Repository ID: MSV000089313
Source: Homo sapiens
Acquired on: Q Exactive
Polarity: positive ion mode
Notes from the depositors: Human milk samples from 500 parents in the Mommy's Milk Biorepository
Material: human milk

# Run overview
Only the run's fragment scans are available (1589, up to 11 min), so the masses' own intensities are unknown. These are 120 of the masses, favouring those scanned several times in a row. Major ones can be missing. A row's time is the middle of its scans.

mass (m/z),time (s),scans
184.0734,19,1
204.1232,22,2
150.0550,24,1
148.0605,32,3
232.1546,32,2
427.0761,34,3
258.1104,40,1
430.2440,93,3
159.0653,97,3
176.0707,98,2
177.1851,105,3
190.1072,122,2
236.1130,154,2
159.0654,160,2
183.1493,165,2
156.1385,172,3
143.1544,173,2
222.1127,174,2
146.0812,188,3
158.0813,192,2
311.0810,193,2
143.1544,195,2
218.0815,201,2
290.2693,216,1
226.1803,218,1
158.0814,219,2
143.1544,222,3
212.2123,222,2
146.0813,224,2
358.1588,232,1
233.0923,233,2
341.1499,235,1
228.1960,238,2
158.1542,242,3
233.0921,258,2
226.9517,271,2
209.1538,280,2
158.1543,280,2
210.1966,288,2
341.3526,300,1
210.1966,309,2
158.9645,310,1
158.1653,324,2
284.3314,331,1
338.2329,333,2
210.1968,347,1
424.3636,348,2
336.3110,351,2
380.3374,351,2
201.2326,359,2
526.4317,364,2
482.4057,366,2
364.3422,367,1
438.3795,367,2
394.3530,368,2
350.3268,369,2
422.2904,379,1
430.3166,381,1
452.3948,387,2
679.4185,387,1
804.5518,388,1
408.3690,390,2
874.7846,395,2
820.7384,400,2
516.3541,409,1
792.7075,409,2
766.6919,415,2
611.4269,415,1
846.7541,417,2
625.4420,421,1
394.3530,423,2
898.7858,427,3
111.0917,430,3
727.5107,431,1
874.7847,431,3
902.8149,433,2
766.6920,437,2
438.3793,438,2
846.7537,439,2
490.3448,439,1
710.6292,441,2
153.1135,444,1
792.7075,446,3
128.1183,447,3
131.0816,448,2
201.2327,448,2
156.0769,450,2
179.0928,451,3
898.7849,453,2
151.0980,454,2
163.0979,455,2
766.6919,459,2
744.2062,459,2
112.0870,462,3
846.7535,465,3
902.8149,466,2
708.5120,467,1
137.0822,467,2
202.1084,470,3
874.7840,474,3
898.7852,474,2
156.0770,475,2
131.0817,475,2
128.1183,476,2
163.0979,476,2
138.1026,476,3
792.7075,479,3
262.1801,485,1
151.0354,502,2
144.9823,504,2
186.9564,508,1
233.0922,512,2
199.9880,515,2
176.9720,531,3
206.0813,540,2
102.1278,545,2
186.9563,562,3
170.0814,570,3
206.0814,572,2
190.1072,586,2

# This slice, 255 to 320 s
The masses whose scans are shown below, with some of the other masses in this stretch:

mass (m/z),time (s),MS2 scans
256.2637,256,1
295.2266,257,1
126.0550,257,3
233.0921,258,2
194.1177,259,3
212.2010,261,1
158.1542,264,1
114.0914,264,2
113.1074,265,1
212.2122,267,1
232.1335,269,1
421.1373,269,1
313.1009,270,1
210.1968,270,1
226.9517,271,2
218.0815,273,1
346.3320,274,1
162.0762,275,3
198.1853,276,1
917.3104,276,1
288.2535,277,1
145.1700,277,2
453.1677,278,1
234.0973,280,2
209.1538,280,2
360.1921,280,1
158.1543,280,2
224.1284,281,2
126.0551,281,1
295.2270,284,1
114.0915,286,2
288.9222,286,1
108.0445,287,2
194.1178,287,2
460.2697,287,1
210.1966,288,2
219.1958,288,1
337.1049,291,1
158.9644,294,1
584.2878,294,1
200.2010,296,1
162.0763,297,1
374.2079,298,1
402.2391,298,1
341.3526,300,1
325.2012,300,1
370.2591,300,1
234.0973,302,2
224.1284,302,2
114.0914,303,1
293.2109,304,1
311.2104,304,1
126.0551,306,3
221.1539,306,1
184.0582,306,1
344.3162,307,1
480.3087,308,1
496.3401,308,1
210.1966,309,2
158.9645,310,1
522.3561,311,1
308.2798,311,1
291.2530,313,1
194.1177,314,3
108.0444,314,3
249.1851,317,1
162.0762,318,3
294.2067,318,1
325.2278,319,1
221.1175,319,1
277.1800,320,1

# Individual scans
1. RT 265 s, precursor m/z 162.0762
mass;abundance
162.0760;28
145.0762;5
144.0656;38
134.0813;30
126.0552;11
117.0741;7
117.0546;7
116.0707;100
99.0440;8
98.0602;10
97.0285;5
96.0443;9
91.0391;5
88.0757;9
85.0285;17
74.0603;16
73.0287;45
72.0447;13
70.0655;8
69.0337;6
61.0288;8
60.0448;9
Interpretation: Ion formula C6H12NO4+; adduct and structure open. Confidence 1.00.
Assigned peaks: m/z 162.0760 precursor | m/z 144.0656 C6H10NO3+ (loss of H2O) | m/z 134.0813 C5H12NO3+ (loss of CO) | m/z 126.0552 C6H8NO2+ (loss of 2 H2O) | m/z 117.0546 C5H9O3+ (loss of CH3NO) | m/z 116.0707 C5H10NO2+ (loss of CH2O2) | m/z 99.0440 C5H7O2+ (loss of CH5NO2) | m/z 98.0602 C5H8NO+ (loss of CH2O2 + H2O) | m/z 97.0285 C5H5O2+ | m/z 96.0443 C5H6NO+ | m/z 91.0391 C3H7O3+ (loss of C3H5NO) | m/z 88.0757 C4H10NO+ (loss of C2H2O3) | m/z 85.0285 C4H5O2+ (loss of C2H7NO2) | m/z 74.0603 C3H8NO+ (loss of C3H4O3) | m/z 73.0287 C3H5O2+ (loss of C3H7NO2) | m/z 72.0447 C3H6NO+ (loss of C3H6O3) | m/z 70.0655 C4H8N+ (loss of C2H4O4) | m/z 69.0337 C4H5O+ (loss of C2H7NO3) | m/z 61.0288 C2H5O2+ (loss of C4H7NO2) | m/z 60.0448 C2H6NO+ (loss of C4H6O3)

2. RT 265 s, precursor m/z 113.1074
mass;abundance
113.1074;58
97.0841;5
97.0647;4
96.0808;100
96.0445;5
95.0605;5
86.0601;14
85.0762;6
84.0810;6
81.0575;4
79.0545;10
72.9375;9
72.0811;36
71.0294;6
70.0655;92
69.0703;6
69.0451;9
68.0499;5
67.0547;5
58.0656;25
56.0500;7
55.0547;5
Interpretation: Ion formula C6H13N2+; adduct and structure open. Confidence 1.00.
Assigned peaks: m/z 113.1074 precursor | m/z 96.0808 C6H10N+ (loss of NH3) | m/z 85.0762 C4H9N2+ (loss of C2H4) | m/z 84.0810 C5H10N+ (loss of CH3N) | m/z 72.0811 C4H10N+ (loss of C2H3N) | m/z 70.0655 C4H8N+ (loss of C2H5N) | m/z 69.0703 C5H9+ (loss of CH4N2) | m/z 69.0451 C3H5N2+ (loss of C3H8) | m/z 68.0499 C4H6N+ (loss of C2H7N) | m/z 67.0547 C5H7+ (loss of CH6N2) | m/z 58.0656 C3H8N+ (loss of C3H5N) | m/z 56.0500 C3H6N+ (loss of C3H7N) | m/z 55.0547 C4H7+ (loss of C2H6N2)

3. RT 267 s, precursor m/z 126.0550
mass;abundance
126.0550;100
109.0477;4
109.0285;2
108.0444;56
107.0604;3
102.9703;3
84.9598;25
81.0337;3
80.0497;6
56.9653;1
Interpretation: C6H8NO2+; most likely C6H7NO2 as [M+H]+. No structure assigned. Confidence 0.96. Class: Phenols.
Chance of each structure for C6H7NO2 [M+H]+: 4-aminobenzene-1,3-diol, Nc1ccc(O)cc1O: 11% | 4-Aminocatechol, Nc1ccc(O)c(O)c1: 11% | 3-aminobenzene-1,2-diol, Nc1cccc(O)c1O: 7% | 2-aminobenzene-1,3-diol, Nc1c(O)cccc1O: 5% | aminohydroquinone, Nc1cc(O)ccc1O: 4% | none of these: 62%
Assigned peaks: m/z 126.0550 precursor | m/z 108.0444 C6H6NO+ (loss of H2O) | m/z 81.0337 C5H5O+ (loss of CH3NO) | m/z 80.0497 C5H6N+ (loss of CH2O2)

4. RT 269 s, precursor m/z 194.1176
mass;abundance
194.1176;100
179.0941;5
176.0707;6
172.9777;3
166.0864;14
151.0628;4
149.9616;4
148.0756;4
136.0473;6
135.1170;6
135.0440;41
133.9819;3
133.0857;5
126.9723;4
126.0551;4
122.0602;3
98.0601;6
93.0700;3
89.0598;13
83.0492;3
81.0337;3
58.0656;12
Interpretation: Ion formula C11H16NO2+; adduct and structure open. Confidence 0.97.
Assigned peaks: m/z 194.1176 precursor | m/z 179.0941 C10H13NO2+• | m/z 166.0864 C9H12NO2+ (loss of C2H4) | m/z 151.0628 C8H9NO2+• | m/z 148.0756 C9H10NO+ (loss of C2H6O) | m/z 135.1170 C10H15+ (loss of CHNO2) | m/z 135.0440 C8H7O2+ (loss of C3H9N) | m/z 126.0551 C6H8NO2+ (loss of C5H8) | m/z 122.0602 C7H8NO+ (loss of C4H8O) | m/z 98.0601 C5H8NO+ (loss of C6H8O) | m/z 93.0700 C7H9+ (loss of C4H7NO2) | m/z 83.0492 C5H7O+ (loss of C6H9NO) | m/z 81.0337 C5H5O+ (loss of C6H11NO) | m/z 58.0656 C3H8N+ (loss of C8H8O2)

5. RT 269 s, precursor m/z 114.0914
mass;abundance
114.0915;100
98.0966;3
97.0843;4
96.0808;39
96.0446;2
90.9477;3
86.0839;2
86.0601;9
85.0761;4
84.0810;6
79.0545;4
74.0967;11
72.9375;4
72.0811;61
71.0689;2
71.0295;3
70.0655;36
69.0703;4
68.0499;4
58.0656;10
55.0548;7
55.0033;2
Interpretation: Ion formula C6H12NO+; adduct and structure open. Confidence 1.00.
Assigned peaks: m/z 114.0915 precursor | m/z 96.0808 C6H10N+ (loss of H2O) | m/z 86.0601 C4H8NO+ (loss of C2H4) | m/z 84.0810 C5H10N+ (loss of CH2O) | m/z 79.0545 C6H7+ (loss of H2O + NH3) | m/z 72.0811 C4H10N+ (loss of C2H2O) | m/z 70.0655 C4H8N+ (loss of C2H4O) | m/z 69.0703 C5H9+ (loss of CH3NO) | m/z 68.0499 C4H6N+ (loss of C2H6O) | m/z 58.0656 C3H8N+ (loss of C3H4O) | m/z 55.0548 C4H7+ (loss of C2H5NO)

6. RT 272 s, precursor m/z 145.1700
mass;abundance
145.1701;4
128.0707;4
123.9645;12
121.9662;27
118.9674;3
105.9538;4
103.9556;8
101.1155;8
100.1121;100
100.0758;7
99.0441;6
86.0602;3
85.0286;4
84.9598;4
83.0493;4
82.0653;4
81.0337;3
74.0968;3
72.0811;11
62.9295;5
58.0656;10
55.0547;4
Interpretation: C8H21N2+; most likely C8H20N2 as [M+H]+. No structure assigned. Confidence 0.90. Class: Organonitrogen compounds.
Chance of each structure for C8H20N2 [M+H]+: N,N'-diethylbutane-1,4-diamine, CCNCCCCNCC: 32% | none of these: 68%
Assigned peaks: m/z 145.1701 precursor | m/z 100.1121 C6H14N+ (loss of C2H7N) | m/z 72.0811 C4H10N+ (loss of C4H11N) | m/z 58.0656 C3H8N+ (loss of C5H13N)

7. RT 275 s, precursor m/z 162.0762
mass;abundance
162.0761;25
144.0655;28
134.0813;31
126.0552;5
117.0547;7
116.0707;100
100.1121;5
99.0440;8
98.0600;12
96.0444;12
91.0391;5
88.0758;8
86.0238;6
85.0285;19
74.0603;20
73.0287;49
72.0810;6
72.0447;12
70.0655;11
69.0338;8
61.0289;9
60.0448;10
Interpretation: Ion formula C6H12NO4+; adduct and structure open. Confidence 1.00.
Assigned peaks: m/z 162.0761 precursor | m/z 144.0655 C6H10NO3+ (loss of H2O) | m/z 134.0813 C5H12NO3+ (loss of CO) | m/z 126.0552 C6H8NO2+ (loss of 2 H2O) | m/z 117.0547 C5H9O3+ (loss of CH3NO) | m/z 116.0707 C5H10NO2+ (loss of CH2O2) | m/z 99.0440 C5H7O2+ (loss of CH5NO2) | m/z 98.0600 C5H8NO+ (loss of CH2O2 + H2O) | m/z 96.0444 C5H6NO+ | m/z 91.0391 C3H7O3+ (loss of C3H5NO) | m/z 88.0758 C4H10NO+ (loss of C2H2O3) | m/z 86.0238 C3H4NO2+ (loss of C3H8O2) | m/z 85.0285 C4H5O2+ (loss of C2H7NO2) | m/z 74.0603 C3H8NO+ (loss of C3H4O3) | m/z 73.0287 C3H5O2+ (loss of C3H7NO2) | m/z 72.0810 C4H10N+ (loss of C2H2O4) | m/z 72.0447 C3H6NO+ (loss of C3H6O3) | m/z 70.0655 C4H8N+ (loss of C2H4O4) | m/z 69.0338 C4H5O+ (loss of C2H7NO3) | m/z 61.0289 C2H5O2+ (loss of C4H7NO2) | m/z 60.0448 C2H6NO+ (loss of C4H6O3)

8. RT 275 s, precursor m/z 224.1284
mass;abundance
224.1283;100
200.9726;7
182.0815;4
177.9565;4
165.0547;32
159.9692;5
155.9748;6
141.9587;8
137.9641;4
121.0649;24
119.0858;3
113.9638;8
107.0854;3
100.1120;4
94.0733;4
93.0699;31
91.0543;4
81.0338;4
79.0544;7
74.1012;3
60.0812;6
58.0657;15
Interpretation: Ion formula C12H18NO3+; adduct and structure open. Confidence 1.00.
Assigned peaks: m/z 224.1283 precursor | m/z 182.0815 C9H12NO3+ (loss of C3H6) | m/z 165.0547 C9H9O3+ (loss of C3H9N) | m/z 121.0649 C8H9O+ (loss of C4H9NO2) | m/z 119.0858 C9H11+ (loss of C3H7NO3) | m/z 107.0854 C8H11+ (loss of C4H7NO3) | m/z 100.1120 C6H14N+ (loss of C6H4O3) | m/z 93.0699 C7H9+ (loss of C5H9NO3) | m/z 91.0543 C7H7+ (loss of C5H11NO3) | m/z 81.0338 C5H5O+ (loss of C7H13NO2) | m/z 79.0544 C6H7+ (loss of C6H11NO3) | m/z 60.0812 C3H10N+ (loss of C9H8O3) | m/z 58.0657 C3H8N+ (loss of C9H10O3)

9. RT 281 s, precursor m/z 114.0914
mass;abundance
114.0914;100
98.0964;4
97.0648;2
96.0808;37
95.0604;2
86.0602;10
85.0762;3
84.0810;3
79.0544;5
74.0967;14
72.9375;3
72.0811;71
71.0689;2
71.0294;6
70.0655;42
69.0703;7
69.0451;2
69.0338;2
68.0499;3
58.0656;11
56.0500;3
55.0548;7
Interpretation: Ion formula C6H12NO+; adduct and structure open. Confidence 1.00.
Assigned peaks: m/z 114.0914 precursor | m/z 96.0808 C6H10N+ (loss of H2O) | m/z 86.0602 C4H8NO+ (loss of C2H4) | m/z 84.0810 C5H10N+ (loss of CH2O) | m/z 79.0544 C6H7+ (loss of H2O + NH3) | m/z 72.0811 C4H10N+ (loss of C2H2O) | m/z 70.0655 C4H8N+ (loss of C2H4O) | m/z 69.0703 C5H9+ (loss of CH3NO) | m/z 68.0499 C4H6N+ (loss of C2H6O) | m/z 58.0656 C3H8N+ (loss of C3H4O) | m/z 55.0548 C4H7+ (loss of C2H5NO)

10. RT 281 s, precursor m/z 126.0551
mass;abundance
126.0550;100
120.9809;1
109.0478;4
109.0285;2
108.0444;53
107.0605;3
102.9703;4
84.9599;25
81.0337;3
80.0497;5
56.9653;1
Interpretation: C6H8NO2+; most likely C6H7NO2 as [M+H]+. No structure assigned. Confidence 0.96. Class: Phenols.
Chance of each structure for C6H7NO2 [M+H]+: 4-aminobenzene-1,3-diol, Nc1ccc(O)cc1O: 11% | 4-Aminocatechol, Nc1ccc(O)c(O)c1: 11% | 3-aminobenzene-1,2-diol, Nc1cccc(O)c1O: 7% | 2-aminobenzene-1,3-diol, Nc1c(O)cccc1O: 5% | aminohydroquinone, Nc1cc(O)ccc1O: 4% | none of these: 62%
Assigned peaks: m/z 126.0550 precursor | m/z 108.0444 C6H6NO+ (loss of H2O) | m/z 81.0337 C5H5O+ (loss of CH3NO) | m/z 80.0497 C5H6N+ (loss of CH2O2)

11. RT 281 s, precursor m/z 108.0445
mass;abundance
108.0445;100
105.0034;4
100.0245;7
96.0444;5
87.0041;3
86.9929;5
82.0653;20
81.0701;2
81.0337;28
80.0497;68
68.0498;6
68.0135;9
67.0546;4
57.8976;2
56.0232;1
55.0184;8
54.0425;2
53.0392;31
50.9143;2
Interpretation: Ion formula C6H6NO+; adduct and structure open. Confidence 0.99.
Chance of each structure: 3-amino-4-hydroxycyclohexa-2,5-dien-1-one, NC1=CC(=O)C=CC1O as [M+H-H2O]+: 9% | Pyridine-3-carbaldehyde, O=Cc1cccnc1 as [M+H]+: 5% | none of these: 86%
Assigned peaks: m/z 108.0445 precursor | m/z 81.0337 C5H5O+ (loss of HCN) | m/z 80.0497 C5H6N+ (loss of CO) | m/z 68.0135 C3H2NO+ (loss of C3H4) | m/z 55.0184 C3H3O+ (loss of C3H3N) | m/z 53.0392 C4H5+ (loss of C2HNO)

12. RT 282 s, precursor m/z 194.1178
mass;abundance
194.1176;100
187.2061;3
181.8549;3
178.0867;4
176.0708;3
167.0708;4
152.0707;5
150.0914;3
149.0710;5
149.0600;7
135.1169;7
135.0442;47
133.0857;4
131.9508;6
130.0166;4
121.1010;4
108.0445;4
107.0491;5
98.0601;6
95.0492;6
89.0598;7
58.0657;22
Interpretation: Ion formula C11H16NO2+; adduct and structure open. Confidence 0.99.
Chance of each structure: (3-carboxyphenyl)methyl-trimethylazanium, C[N+](C)(C)Cc1cccc(C(=O)O)c1 as [M]+: 22% | (4-carboxyphenyl)methyl-trimethylazanium, C[N+](C)(C)Cc1ccc(C(=O)O)cc1 as [M]+: 17% | 1,3-Benzodioxolylbutanamine, CCC(N)Cc1ccc2c(c1)OCO2 as [M+H]+: 11% | C[N+](C)(C)CC(=O)c1ccc(O)cc1 as [M]+ (in silico): 3% | none of these: 47%
Assigned peaks: m/z 194.1176 precursor | m/z 178.0867 C10H12NO2+ (loss of CH4) | m/z 152.0707 C8H10NO2+ (loss of C3H6) | m/z 150.0914 C9H12NO+ (loss of C2H4O) | m/z 149.0600 C9H9O2+ (loss of C2H7N) | m/z 135.1169 C10H15+ (loss of CHNO2) | m/z 135.0442 C8H7O2+ (loss of C3H9N) | m/z 121.1010 C9H13+ (loss of C2H3NO2) | m/z 108.0445 C6H6NO+ (loss of C5H10O) | m/z 107.0491 C7H7O+ (loss of C4H9NO) | m/z 98.0601 C5H8NO+ (loss of C6H8O) | m/z 95.0492 C6H7O+ (loss of C5H9NO) | m/z 58.0657 C3H8N+ (loss of C8H8O2)

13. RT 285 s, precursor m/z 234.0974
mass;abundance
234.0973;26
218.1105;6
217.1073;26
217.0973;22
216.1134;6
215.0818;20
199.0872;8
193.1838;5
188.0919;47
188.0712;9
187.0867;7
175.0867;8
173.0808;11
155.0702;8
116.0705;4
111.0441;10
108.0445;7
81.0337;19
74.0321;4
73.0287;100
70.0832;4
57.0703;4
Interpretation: Ion formula C9H16NO6+; adduct and structure open. Confidence 0.97.
Chance of each structure for C9H15NO6 [M+H]+: 2-[bis(2-formyloxyethyl)amino]ethyl formate, O=COCCN(CCOC=O)CCOC=O: 17% | 2-[(1-carboxy-2-methylpropyl)amino]butanedioic acid, CC(C)C(NC(CC(=O)O)C(=O)O)C(=O)O: 4% | 2-[[(1S)-1-carboxyethyl]amino]hexanedioic acid, CC(NC(CCCC(=O)O)C(=O)O)C(=O)O: 3% | none of these: 76%
Assigned peaks: m/z 234.0973 precursor | m/z 188.0919 C8H14NO4+ (loss of CH2O2) | m/z 173.0808 C8H13O4+ (loss of CH3NO2) | m/z 155.0702 C8H11O3+ (loss of CH5NO3) | m/z 116.0705 C5H10NO2+ (loss of C4H6O4) | m/z 111.0441 C6H7O2+ (loss of C3H9NO4) | m/z 108.0445 C6H6NO+ | m/z 81.0337 C5H5O+ (loss of C4H11NO5) | m/z 73.0287 C3H5O2+ (loss of C6H11NO4)

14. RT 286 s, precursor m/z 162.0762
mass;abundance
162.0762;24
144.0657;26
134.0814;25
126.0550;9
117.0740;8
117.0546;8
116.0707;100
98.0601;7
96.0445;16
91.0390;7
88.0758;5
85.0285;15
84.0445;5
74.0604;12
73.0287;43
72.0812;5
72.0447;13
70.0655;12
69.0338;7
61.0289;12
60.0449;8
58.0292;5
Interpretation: Ion formula C6H12NO4+; adduct and structure open. Confidence 1.00.
Assigned peaks: m/z 162.0762 precursor | m/z 144.0657 C6H10NO3+ (loss of H2O) | m/z 134.0814 C5H12NO3+ (loss of CO) | m/z 126.0550 C6H8NO2+ (loss of 2 H2O) | m/z 117.0546 C5H9O3+ (loss of CH3NO) | m/z 116.0707 C5H10NO2+ (loss of CH2O2) | m/z 98.0601 C5H8NO+ (loss of CH2O2 + H2O) | m/z 96.0445 C5H6NO+ | m/z 91.0390 C3H7O3+ (loss of C3H5NO) | m/z 88.0758 C4H10NO+ (loss of C2H2O3) | m/z 85.0285 C4H5O2+ (loss of C2H7NO2) | m/z 84.0445 C4H6NO+ (loss of C2H6O3) | m/z 74.0604 C3H8NO+ (loss of C3H4O3) | m/z 73.0287 C3H5O2+ (loss of C3H7NO2) | m/z 72.0812 C4H10N+ (loss of C2H2O4) | m/z 72.0447 C3H6NO+ (loss of C3H6O3) | m/z 70.0655 C4H8N+ (loss of C2H4O4) | m/z 69.0338 C4H5O+ (loss of C2H7NO3) | m/z 61.0289 C2H5O2+ (loss of C4H7NO2) | m/z 60.0449 C2H6NO+ (loss of C4H6O3) | m/z 58.0292 C2H4NO+ (loss of C4H8O3)

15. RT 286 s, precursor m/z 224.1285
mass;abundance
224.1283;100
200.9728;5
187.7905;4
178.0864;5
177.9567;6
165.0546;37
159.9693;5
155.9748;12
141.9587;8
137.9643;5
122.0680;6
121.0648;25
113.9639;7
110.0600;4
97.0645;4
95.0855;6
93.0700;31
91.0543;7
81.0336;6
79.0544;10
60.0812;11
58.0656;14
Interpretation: Ion formula C12H18NO3+; adduct and structure open. Confidence 1.00.
Assigned peaks: m/z 224.1283 precursor | m/z 178.0864 C10H12NO2+ (loss of C2H6O) | m/z 165.0546 C9H9O3+ (loss of C3H9N) | m/z 121.0648 C8H9O+ (loss of C4H9NO2) | m/z 110.0600 C6H8NO+ (loss of C6H10O2) | m/z 97.0645 C6H9O+ (loss of C6H9NO2) | m/z 95.0855 C7H11+ (loss of C5H7NO3) | m/z 93.0700 C7H9+ (loss of C5H9NO3) | m/z 91.0543 C7H7+ (loss of C5H11NO3) | m/z 81.0336 C5H5O+ (loss of C7H13NO2) | m/z 79.0544 C6H7+ (loss of C6H11NO3) | m/z 60.0812 C3H10N+ (loss of C9H8O3) | m/z 58.0656 C3H8N+ (loss of C9H10O3)

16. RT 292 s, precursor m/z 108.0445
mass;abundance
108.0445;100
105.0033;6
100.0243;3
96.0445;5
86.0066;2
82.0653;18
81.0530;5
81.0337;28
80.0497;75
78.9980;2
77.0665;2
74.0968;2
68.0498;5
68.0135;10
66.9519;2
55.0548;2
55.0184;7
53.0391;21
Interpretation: Ion formula C6H6NO+; adduct and structure open. Confidence 0.99.
Chance of each structure: 3-amino-4-hydroxycyclohexa-2,5-dien-1-one, NC1=CC(=O)C=CC1O as [M+H-H2O]+: 9% | Pyridine-3-carbaldehyde, O=Cc1cccnc1 as [M+H]+: 5% | none of these: 86%
Assigned peaks: m/z 108.0445 precursor | m/z 81.0337 C5H5O+ (loss of HCN) | m/z 80.0497 C5H6N+ (loss of CO) | m/z 68.0135 C3H2NO+ (loss of C3H4) | m/z 55.0184 C3H3O+ (loss of C3H3N) | m/z 53.0391 C4H5+ (loss of C2HNO)

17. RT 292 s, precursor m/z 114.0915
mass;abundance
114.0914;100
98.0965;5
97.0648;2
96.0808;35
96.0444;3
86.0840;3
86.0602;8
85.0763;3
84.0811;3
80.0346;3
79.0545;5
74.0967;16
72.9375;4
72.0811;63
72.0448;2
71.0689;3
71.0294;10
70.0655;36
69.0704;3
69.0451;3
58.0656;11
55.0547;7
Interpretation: Ion formula C6H12NO+; adduct and structure open. Confidence 1.00.
Assigned peaks: m/z 114.0914 precursor | m/z 96.0808 C6H10N+ (loss of H2O) | m/z 86.0602 C4H8NO+ (loss of C2H4) | m/z 84.0811 C5H10N+ (loss of CH2O) | m/z 79.0545 C6H7+ (loss of H2O + NH3) | m/z 72.0811 C4H10N+ (loss of C2H2O) | m/z 70.0655 C4H8N+ (loss of C2H4O) | m/z 69.0704 C5H9+ (loss of CH3NO) | m/z 58.0656 C3H8N+ (loss of C3H4O) | m/z 55.0547 C4H7+ (loss of C2H5NO)

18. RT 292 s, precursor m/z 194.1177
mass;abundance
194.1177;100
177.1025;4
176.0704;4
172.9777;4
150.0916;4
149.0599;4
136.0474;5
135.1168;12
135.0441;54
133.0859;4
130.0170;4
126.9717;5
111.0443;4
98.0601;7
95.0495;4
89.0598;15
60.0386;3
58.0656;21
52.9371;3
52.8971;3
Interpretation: Ion formula C11H16NO2+; adduct and structure open. Confidence 0.99.
Chance of each structure: (3-carboxyphenyl)methyl-trimethylazanium, C[N+](C)(C)Cc1cccc(C(=O)O)c1 as [M]+: 22% | (4-carboxyphenyl)methyl-trimethylazanium, C[N+](C)(C)Cc1ccc(C(=O)O)cc1 as [M]+: 17% | 1,3-Benzodioxolylbutanamine, CCC(N)Cc1ccc2c(c1)OCO2 as [M+H]+: 11% | C[N+](C)(C)CC(=O)c1ccc(O)cc1 as [M]+ (in silico): 3% | none of these: 47%
Assigned peaks: m/z 194.1177 precursor | m/z 150.0916 C9H12NO+ (loss of C2H4O) | m/z 149.0599 C9H9O2+ (loss of C2H7N) | m/z 135.1168 C10H15+ (loss of CHNO2) | m/z 135.0441 C8H7O2+ (loss of C3H9N) | m/z 111.0443 C6H7O2+ (loss of C5H9N) | m/z 98.0601 C5H8NO+ (loss of C6H8O) | m/z 95.0495 C6H7O+ (loss of C5H9NO) | m/z 58.0656 C3H8N+ (loss of C8H8O2)

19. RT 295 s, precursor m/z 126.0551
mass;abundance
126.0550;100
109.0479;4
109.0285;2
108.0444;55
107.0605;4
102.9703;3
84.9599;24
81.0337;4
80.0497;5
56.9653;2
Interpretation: C6H8NO2+; most likely C6H7NO2 as [M+H]+. No structure assigned. Confidence 0.96. Class: Phenols.
Chance of each structure for C6H7NO2 [M+H]+: 4-aminobenzene-1,3-diol, Nc1ccc(O)cc1O: 11% | 4-Aminocatechol, Nc1ccc(O)c(O)c1: 11% | 3-aminobenzene-1,2-diol, Nc1cccc(O)c1O: 7% | 2-aminobenzene-1,3-diol, Nc1c(O)cccc1O: 5% | aminohydroquinone, Nc1cc(O)ccc1O: 4% | none of these: 62%
Assigned peaks: m/z 126.0550 precursor | m/z 108.0444 C6H6NO+ (loss of H2O) | m/z 81.0337 C5H5O+ (loss of CH3NO) | m/z 80.0497 C5H6N+ (loss of CH2O2)

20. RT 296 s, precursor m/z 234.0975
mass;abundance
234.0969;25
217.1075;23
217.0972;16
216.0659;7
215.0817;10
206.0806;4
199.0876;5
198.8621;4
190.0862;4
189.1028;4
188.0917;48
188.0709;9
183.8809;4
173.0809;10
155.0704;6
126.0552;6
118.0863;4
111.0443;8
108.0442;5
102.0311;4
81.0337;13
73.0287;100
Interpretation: Ion formula C9H16NO6+; adduct and structure open. Confidence 0.97.
Chance of each structure for C9H15NO6 [M+H]+: 2-[bis(2-formyloxyethyl)amino]ethyl formate, O=COCCN(CCOC=O)CCOC=O: 17% | 2-[(1-carboxy-2-methylpropyl)amino]butanedioic acid, CC(C)C(NC(CC(=O)O)C(=O)O)C(=O)O: 4% | 2-[[(1S)-1-carboxyethyl]amino]hexanedioic acid, CC(NC(CCCC(=O)O)C(=O)O)C(=O)O: 3% | none of these: 76%
Assigned peaks: m/z 234.0969 precursor | m/z 188.0917 C8H14NO4+ (loss of CH2O2) | m/z 173.0809 C8H13O4+ (loss of CH3NO2) | m/z 155.0704 C8H11O3+ (loss of CH5NO3) | m/z 126.0552 C6H8NO2+ (loss of C3H8O4) | m/z 111.0443 C6H7O2+ (loss of C3H9NO4) | m/z 108.0442 C6H6NO+ | m/z 81.0337 C5H5O+ (loss of C4H11NO5) | m/z 73.0287 C3H5O2+ (loss of C6H11NO4)

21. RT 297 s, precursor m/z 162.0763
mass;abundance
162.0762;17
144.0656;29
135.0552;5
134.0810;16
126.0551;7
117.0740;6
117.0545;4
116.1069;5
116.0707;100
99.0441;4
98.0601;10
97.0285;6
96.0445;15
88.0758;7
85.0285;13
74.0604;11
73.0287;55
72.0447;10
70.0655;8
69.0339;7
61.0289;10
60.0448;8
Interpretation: Ion formula C6H12NO4+; adduct and structure open. Confidence 1.00.
Assigned peaks: m/z 162.0762 precursor | m/z 144.0656 C6H10NO3+ (loss of H2O) | m/z 134.0810 C5H12NO3+ (loss of CO) | m/z 126.0551 C6H8NO2+ (loss of 2 H2O) | m/z 117.0545 C5H9O3+ (loss of CH3NO) | m/z 116.0707 C5H10NO2+ (loss of CH2O2) | m/z 99.0441 C5H7O2+ (loss of CH5NO2) | m/z 98.0601 C5H8NO+ (loss of CH2O2 + H2O) | m/z 97.0285 C5H5O2+ | m/z 96.0445 C5H6NO+ | m/z 88.0758 C4H10NO+ (loss of C2H2O3) | m/z 85.0285 C4H5O2+ (loss of C2H7NO2) | m/z 74.0604 C3H8NO+ (loss of C3H4O3) | m/z 73.0287 C3H5O2+ (loss of C3H7NO2) | m/z 72.0447 C3H6NO+ (loss of C3H6O3) | m/z 70.0655 C4H8N+ (loss of C2H4O4) | m/z 69.0339 C4H5O+ (loss of C2H7NO3) | m/z 61.0289 C2H5O2+ (loss of C4H7NO2) | m/z 60.0448 C2H6NO+ (loss of C4H6O3)

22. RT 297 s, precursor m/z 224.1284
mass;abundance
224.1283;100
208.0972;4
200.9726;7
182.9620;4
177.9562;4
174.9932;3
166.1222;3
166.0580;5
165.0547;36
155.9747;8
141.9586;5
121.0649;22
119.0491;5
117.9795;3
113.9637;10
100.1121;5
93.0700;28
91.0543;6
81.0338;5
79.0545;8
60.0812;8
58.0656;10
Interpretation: Ion formula C12H18NO3+; adduct and structure open. Confidence 1.00.
Assigned peaks: m/z 224.1283 precursor | m/z 208.0972 C11H14NO3+ (loss of CH4) | m/z 166.1222 C10H16NO+ (loss of C2H2O2) | m/z 165.0547 C9H9O3+ (loss of C3H9N) | m/z 121.0649 C8H9O+ (loss of C4H9NO2) | m/z 119.0491 C8H7O+ (loss of C4H11NO2) | m/z 100.1121 C6H14N+ (loss of C6H4O3) | m/z 93.0700 C7H9+ (loss of C5H9NO3) | m/z 91.0543 C7H7+ (loss of C5H11NO3) | m/z 81.0338 C5H5O+ (loss of C7H13NO2) | m/z 79.0545 C6H7+ (loss of C6H11NO3) | m/z 60.0812 C3H10N+ (loss of C9H8O3) | m/z 58.0656 C3H8N+ (loss of C9H10O3)

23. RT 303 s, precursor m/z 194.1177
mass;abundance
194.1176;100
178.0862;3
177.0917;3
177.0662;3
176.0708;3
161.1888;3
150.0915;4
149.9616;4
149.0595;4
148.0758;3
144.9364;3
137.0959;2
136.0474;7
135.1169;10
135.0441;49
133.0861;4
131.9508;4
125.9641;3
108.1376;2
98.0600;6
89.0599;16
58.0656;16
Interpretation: Ion formula C11H16NO2+; adduct and structure open. Confidence 0.99.
Chance of each structure: (3-carboxyphenyl)methyl-trimethylazanium, C[N+](C)(C)Cc1cccc(C(=O)O)c1 as [M]+: 22% | (4-carboxyphenyl)methyl-trimethylazanium, C[N+](C)(C)Cc1ccc(C(=O)O)cc1 as [M]+: 17% | 1,3-Benzodioxolylbutanamine, CCC(N)Cc1ccc2c(c1)OCO2 as [M+H]+: 11% | C[N+](C)(C)CC(=O)c1ccc(O)cc1 as [M]+ (in silico): 3% | none of these: 47%
Assigned peaks: m/z 194.1176 precursor | m/z 178.0862 C10H12NO2+ (loss of CH4) | m/z 177.0917 C11H13O2+ (loss of NH3) | m/z 150.0915 C9H12NO+ (loss of C2H4O) | m/z 149.0595 C9H9O2+ (loss of C2H7N) | m/z 148.0758 C9H10NO+ (loss of C2H6O) | m/z 137.0959 C9H13O+ (loss of C2H3NO) | m/z 135.1169 C10H15+ (loss of CHNO2) | m/z 135.0441 C8H7O2+ (loss of C3H9N) | m/z 98.0600 C5H8NO+ (loss of C6H8O) | m/z 58.0656 C3H8N+ (loss of C8H8O2)

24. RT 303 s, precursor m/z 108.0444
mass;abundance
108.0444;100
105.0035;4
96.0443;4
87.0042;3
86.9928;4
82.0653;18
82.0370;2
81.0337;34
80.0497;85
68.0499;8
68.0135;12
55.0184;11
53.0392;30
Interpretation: Ion formula C6H6NO+; adduct and structure open. Confidence 0.99.
Chance of each structure: 3-amino-4-hydroxycyclohexa-2,5-dien-1-one, NC1=CC(=O)C=CC1O as [M+H-H2O]+: 9% | Pyridine-3-carbaldehyde, O=Cc1cccnc1 as [M+H]+: 5% | none of these: 86%
Assigned peaks: m/z 108.0444 precursor | m/z 81.0337 C5H5O+ (loss of HCN) | m/z 80.0497 C5H6N+ (loss of CO) | m/z 68.0135 C3H2NO+ (loss of C3H4) | m/z 55.0184 C3H3O+ (loss of C3H3N) | m/z 53.0392 C4H5+ (loss of C2HNO)

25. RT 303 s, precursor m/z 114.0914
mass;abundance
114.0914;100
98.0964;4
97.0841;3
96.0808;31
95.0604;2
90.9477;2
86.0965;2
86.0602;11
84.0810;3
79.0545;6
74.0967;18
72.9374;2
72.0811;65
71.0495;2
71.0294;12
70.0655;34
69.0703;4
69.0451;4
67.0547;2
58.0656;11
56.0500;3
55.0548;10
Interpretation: Ion formula C6H12NO+; adduct and structure open. Confidence 1.00.
Assigned peaks: m/z 114.0914 precursor | m/z 96.0808 C6H10N+ (loss of H2O) | m/z 86.0602 C4H8NO+ (loss of C2H4) | m/z 84.0810 C5H10N+ (loss of CH2O) | m/z 79.0545 C6H7+ (loss of H2O + NH3) | m/z 72.0811 C4H10N+ (loss of C2H2O) | m/z 70.0655 C4H8N+ (loss of C2H4O) | m/z 69.0703 C5H9+ (loss of CH3NO) | m/z 58.0656 C3H8N+ (loss of C3H4O) | m/z 56.0500 C3H6N+ (loss of C3H6O) | m/z 55.0548 C4H7+ (loss of C2H5NO)

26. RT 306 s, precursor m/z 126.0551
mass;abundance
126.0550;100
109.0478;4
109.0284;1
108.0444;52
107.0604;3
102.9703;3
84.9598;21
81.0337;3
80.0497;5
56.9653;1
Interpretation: C6H8NO2+; most likely C6H7NO2 as [M+H]+. No structure assigned. Confidence 0.96. Class: Phenols.
Chance of each structure for C6H7NO2 [M+H]+: 4-aminobenzene-1,3-diol, Nc1ccc(O)cc1O: 11% | 4-Aminocatechol, Nc1ccc(O)c(O)c1: 11% | 3-aminobenzene-1,2-diol, Nc1cccc(O)c1O: 7% | 2-aminobenzene-1,3-diol, Nc1c(O)cccc1O: 5% | aminohydroquinone, Nc1cc(O)ccc1O: 4% | none of these: 62%
Assigned peaks: m/z 126.0550 precursor | m/z 108.0444 C6H6NO+ (loss of H2O) | m/z 81.0337 C5H5O+ (loss of CH3NO) | m/z 80.0497 C5H6N+ (loss of CH2O2)

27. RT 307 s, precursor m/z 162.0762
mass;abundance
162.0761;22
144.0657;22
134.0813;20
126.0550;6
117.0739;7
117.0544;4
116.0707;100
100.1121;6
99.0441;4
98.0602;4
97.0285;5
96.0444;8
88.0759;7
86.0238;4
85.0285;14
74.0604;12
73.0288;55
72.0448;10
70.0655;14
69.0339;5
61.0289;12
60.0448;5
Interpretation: Ion formula C6H12NO4+; adduct and structure open. Confidence 1.00.
Assigned peaks: m/z 162.0761 precursor | m/z 144.0657 C6H10NO3+ (loss of H2O) | m/z 134.0813 C5H12NO3+ (loss of CO) | m/z 126.0550 C6H8NO2+ (loss of 2 H2O) | m/z 117.0544 C5H9O3+ (loss of CH3NO) | m/z 116.0707 C5H10NO2+ (loss of CH2O2) | m/z 98.0602 C5H8NO+ (loss of CH2O2 + H2O) | m/z 97.0285 C5H5O2+ | m/z 96.0444 C5H6NO+ | m/z 88.0759 C4H10NO+ (loss of C2H2O3) | m/z 86.0238 C3H4NO2+ (loss of C3H8O2) | m/z 85.0285 C4H5O2+ (loss of C2H7NO2) | m/z 74.0604 C3H8NO+ (loss of C3H4O3) | m/z 73.0288 C3H5O2+ (loss of C3H7NO2) | m/z 72.0448 C3H6NO+ (loss of C3H6O3) | m/z 70.0655 C4H8N+ (loss of C2H4O4) | m/z 69.0339 C4H5O+ (loss of C2H7NO3) | m/z 61.0289 C2H5O2+ (loss of C4H7NO2) | m/z 60.0448 C2H6NO+ (loss of C4H6O3)

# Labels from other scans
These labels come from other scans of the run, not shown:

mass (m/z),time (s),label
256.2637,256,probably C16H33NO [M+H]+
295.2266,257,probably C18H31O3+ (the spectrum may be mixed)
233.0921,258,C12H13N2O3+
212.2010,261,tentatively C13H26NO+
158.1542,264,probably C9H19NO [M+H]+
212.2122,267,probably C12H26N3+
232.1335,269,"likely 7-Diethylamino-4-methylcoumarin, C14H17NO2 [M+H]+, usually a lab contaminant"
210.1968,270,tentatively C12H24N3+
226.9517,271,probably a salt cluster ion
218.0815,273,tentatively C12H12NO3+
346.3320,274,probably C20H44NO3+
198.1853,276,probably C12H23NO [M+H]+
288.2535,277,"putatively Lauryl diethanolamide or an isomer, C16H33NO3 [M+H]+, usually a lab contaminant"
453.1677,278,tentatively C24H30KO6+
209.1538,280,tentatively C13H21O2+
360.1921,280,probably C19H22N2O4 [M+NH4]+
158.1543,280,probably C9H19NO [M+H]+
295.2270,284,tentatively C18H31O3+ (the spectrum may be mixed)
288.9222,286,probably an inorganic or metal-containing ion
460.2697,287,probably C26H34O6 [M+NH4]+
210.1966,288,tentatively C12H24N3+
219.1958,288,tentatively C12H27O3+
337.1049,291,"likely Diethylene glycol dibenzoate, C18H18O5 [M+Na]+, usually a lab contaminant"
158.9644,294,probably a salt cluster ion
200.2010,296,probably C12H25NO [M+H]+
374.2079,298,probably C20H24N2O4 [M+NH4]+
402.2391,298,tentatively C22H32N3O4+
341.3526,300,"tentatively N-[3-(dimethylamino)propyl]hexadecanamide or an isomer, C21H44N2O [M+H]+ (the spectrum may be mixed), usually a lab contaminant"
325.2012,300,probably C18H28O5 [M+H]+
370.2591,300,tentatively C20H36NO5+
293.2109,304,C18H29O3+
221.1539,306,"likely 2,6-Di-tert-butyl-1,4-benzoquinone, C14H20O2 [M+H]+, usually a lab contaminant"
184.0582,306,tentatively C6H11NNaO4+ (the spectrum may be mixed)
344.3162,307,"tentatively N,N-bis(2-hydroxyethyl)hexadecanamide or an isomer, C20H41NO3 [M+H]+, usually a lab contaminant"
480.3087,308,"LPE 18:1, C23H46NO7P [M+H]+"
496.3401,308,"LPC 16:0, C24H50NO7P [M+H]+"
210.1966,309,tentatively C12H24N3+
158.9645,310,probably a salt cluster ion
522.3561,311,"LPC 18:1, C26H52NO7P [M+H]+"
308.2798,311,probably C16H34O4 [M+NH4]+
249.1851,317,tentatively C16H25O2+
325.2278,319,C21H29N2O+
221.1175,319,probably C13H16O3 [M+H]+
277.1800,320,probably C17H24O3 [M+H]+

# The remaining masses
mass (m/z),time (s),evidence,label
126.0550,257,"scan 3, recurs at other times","probably C6H7NO2 [M+H]+ (perhaps background, or a peak's tail)"
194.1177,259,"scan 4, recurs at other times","C11H16NO2+ (perhaps background, or a peak's tail)"
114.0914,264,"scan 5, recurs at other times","C6H12NO+ (perhaps background, or a peak's tail)"
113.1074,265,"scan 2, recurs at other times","C6H13N2+ (perhaps background, or a peak's tail)"
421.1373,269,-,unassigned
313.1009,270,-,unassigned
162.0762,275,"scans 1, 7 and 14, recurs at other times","C6H12NO4+ (perhaps background, or a peak's tail)"
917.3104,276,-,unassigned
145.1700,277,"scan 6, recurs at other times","probably C8H20N2 [M+H]+ (perhaps background, or a peak's tail)"
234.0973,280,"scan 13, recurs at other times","C9H16NO6+ (perhaps background, or a peak's tail)"
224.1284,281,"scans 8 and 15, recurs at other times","C12H18NO3+ (perhaps background, or a peak's tail)"
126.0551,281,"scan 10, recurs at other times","probably C6H7NO2 [M+H]+ (perhaps background, or a peak's tail)"
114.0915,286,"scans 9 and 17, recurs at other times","C6H12NO+ (perhaps background, or a peak's tail)"
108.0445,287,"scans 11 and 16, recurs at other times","C6H6NO+ (perhaps background, or a peak's tail)"
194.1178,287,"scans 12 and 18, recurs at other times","C11H16NO2+ (perhaps background, or a peak's tail)"
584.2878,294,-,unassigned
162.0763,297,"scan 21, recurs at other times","C6H12NO4+ (perhaps background, or a peak's tail)"
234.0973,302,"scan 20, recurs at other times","C9H16NO6+ (perhaps background, or a peak's tail)"
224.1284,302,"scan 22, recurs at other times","C12H18NO3+ (perhaps background, or a peak's tail)"
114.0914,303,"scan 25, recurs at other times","C6H12NO+ (perhaps background, or a peak's tail)"
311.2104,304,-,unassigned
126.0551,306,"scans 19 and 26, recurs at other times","probably C6H7NO2 [M+H]+ (perhaps background, or a peak's tail)"
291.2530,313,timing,probably [M+H]+ of the molecule that gives 308.2798 (C16H34O4)
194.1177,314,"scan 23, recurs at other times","C11H16NO2+ (perhaps background, or a peak's tail)"
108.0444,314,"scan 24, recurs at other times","C6H6NO+ (perhaps background, or a peak's tail)"
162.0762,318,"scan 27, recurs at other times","C6H12NO4+ (perhaps background, or a peak's tail)"
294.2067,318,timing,probably [M+NH4]+ of the molecule that gives 277.1800 (C17H24O3)

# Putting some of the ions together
- At 311 s, 2 masses probably come from one molecule, C16H34O4: 308.2798 [M+NH4]+ and 291.2530 [M+H]+.
- At 320 s, 2 masses probably come from one molecule, C17H24O3: 277.1800 [M+H]+ and 294.2067 [M+NH4]+.